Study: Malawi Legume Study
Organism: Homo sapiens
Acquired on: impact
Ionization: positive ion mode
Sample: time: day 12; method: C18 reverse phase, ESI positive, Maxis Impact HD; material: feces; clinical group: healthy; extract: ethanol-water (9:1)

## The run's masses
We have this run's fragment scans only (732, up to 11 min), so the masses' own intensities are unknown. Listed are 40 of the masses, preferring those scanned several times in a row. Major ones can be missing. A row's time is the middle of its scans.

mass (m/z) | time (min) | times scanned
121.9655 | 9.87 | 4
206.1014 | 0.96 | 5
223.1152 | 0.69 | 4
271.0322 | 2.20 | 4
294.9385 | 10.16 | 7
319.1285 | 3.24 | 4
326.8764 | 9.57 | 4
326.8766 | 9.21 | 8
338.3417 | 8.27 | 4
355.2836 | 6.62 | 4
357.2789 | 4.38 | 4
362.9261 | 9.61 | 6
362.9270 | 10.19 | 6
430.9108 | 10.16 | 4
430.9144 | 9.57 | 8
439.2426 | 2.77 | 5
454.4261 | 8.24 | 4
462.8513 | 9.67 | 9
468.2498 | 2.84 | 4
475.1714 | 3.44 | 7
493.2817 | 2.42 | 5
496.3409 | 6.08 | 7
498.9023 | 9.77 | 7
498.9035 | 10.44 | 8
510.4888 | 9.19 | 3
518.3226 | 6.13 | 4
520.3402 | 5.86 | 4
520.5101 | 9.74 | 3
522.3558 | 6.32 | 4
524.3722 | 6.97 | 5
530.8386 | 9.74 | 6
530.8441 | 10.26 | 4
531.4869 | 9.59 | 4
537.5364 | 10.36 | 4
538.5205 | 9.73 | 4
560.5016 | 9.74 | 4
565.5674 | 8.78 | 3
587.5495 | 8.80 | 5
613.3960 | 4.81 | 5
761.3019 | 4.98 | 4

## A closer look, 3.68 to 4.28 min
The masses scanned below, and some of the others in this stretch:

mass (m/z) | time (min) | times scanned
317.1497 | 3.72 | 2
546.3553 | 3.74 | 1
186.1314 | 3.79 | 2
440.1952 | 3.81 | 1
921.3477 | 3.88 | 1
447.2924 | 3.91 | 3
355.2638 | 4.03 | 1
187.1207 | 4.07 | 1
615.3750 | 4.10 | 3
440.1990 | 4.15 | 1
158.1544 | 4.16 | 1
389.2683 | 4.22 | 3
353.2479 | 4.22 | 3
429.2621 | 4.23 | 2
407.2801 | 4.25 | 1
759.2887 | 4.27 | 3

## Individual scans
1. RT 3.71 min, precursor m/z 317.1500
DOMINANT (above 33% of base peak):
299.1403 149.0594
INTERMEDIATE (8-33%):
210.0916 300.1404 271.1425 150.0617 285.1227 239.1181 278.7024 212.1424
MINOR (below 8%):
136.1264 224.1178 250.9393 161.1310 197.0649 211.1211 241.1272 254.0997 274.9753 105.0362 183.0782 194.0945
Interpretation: C17H21N2O4+; most likely C17H20N2O4 as [M+H]+. No structure assigned.
Assigned peaks: m/z 299.1403 C17H19N2O3+ loss of H2O; m/z 285.1227 C16H17N2O3+ loss of CH4O; m/z 271.1425 C16H19N2O2+ loss of CH2O2; m/z 239.1181 C15H15N2O+ loss of C2H6O3; m/z 212.1424 C15H18N+; m/z 210.0916 C14H12NO+; m/z 149.0594 C9H9O2+

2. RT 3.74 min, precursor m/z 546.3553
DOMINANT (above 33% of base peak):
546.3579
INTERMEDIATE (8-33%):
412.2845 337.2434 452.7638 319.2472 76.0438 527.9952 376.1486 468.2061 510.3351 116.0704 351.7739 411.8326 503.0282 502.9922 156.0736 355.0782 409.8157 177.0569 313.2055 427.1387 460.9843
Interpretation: Composition C30H48N3O6+; not identified further. A better scan would help confirm this.

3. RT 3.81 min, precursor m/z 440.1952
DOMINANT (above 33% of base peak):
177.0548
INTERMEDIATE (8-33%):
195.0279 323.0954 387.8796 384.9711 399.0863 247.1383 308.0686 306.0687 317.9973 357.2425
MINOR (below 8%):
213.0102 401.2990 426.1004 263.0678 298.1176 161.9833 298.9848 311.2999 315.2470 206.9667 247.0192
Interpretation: Ion formula probably C21H30NO9+. A better scan would help confirm this.
Assigned peaks: m/z 195.0279 C9H7O5+; m/z 177.0548 C10H9O3+

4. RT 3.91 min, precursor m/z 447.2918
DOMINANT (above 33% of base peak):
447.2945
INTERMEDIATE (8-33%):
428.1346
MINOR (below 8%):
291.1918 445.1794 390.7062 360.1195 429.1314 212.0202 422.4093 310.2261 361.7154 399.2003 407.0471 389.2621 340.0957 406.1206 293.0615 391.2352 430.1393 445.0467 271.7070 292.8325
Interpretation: Ion formula probably C21H44NaO8+. Another ion of the same compound would help confirm this.

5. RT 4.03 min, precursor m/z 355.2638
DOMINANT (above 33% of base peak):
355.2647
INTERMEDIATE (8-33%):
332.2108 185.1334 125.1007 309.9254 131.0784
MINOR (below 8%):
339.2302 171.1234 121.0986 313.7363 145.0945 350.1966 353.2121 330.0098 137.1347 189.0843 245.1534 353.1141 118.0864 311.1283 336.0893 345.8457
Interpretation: Composition C24H35O2+; not identified further. A better scan would help confirm this.

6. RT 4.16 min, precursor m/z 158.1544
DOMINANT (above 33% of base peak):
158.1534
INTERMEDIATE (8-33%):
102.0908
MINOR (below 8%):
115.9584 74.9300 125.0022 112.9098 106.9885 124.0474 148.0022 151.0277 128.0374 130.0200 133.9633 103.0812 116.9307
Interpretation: C9H20NO+; most likely C9H19NO as [M+H]+. No structure assigned.

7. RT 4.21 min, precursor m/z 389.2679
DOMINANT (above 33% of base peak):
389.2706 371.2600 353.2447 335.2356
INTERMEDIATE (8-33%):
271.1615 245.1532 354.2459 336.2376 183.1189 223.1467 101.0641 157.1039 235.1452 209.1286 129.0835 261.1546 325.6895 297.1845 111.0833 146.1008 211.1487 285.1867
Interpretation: C24H37O4+; most likely C24H36O4 as [M+H]+. No structure assigned.

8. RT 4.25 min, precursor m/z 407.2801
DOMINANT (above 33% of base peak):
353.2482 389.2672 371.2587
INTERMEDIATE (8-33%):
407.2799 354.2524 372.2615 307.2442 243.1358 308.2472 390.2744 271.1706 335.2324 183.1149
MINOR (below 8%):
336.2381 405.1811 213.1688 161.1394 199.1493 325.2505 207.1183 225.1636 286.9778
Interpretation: Tentatively 3-alpha-7-beta-12-keto, CC(CCC(=O)O)C1CCC2C3C(O)CC4CC(O)CCC4(C)C3CC(=O)C12C (C24H38O5, [M+H]+).
Assigned peaks: m/z 407.2799 C24H39O5+ precursor; m/z 389.2672 C24H37O4+ loss of H2O; m/z 371.2587 C24H35O3+ loss of 2 H2O; m/z 353.2482 C24H33O2+ loss of 3 H2O; m/z 325.2505 C23H33O+; m/z 307.2442 C23H31+; m/z 207.1183 C16H15+; m/z 199.1493 C15H19+
Candidates for C24H38O5 [M+H]+, with the chance of each: 3-alpha-7-beta-12-keto, CC(CCC(=O)O)C1CCC2C3C(O)CC4CC(O)CCC4(C)C3CC(=O)C12C: 0.55; 3alpha,12beta-Dihydroxy-11-oxo-5beta-cholan-24-oic Acid, CC(CCC(=O)O)C1CCC2C3CCC4CC(O)CCC4(C)C3C(=O)C(O)C12C: 0.05; CC(CCC(=O)O)C1CC(=O)C2C3CCC4CC(O)CCC4(C)C3CC(O)C12C: 0.04; other: 0.36

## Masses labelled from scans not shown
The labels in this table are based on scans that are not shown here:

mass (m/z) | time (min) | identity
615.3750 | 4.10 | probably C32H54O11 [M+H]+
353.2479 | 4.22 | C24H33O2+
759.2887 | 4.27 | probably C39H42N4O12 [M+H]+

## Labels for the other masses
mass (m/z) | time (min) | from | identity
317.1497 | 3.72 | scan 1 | probably C17H20N2O4 [M+H]+
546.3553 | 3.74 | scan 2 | probably C30H48N3O6+
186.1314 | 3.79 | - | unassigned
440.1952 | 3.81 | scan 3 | tentatively C21H30NO9+
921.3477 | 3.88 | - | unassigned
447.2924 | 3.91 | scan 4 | tentatively C21H44NaO8+
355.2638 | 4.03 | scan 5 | probably C24H35O2+
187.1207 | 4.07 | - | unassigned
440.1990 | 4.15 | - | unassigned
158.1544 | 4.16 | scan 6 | probably C9H19NO [M+H]+
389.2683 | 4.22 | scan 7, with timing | probably [M+H-H2O]+ of the molecule that gives 407.2801 (tentatively 3-alpha-7-beta-12-keto)
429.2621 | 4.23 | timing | probably [M+Na]+ of the molecule that gives 407.2801 (tentatively 3-alpha-7-beta-12-keto)
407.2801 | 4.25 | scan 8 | tentatively 3-alpha-7-beta-12-keto, C24H38O5 [M+H]+

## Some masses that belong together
- At 4.25 min, 3 masses probably come from one molecule, tentatively 3-alpha-7-beta-12-keto (C24H38O5): 407.2801 [M+H]+, 429.2621 [M+Na]+ and 389.2683 [M+H-H2O]+.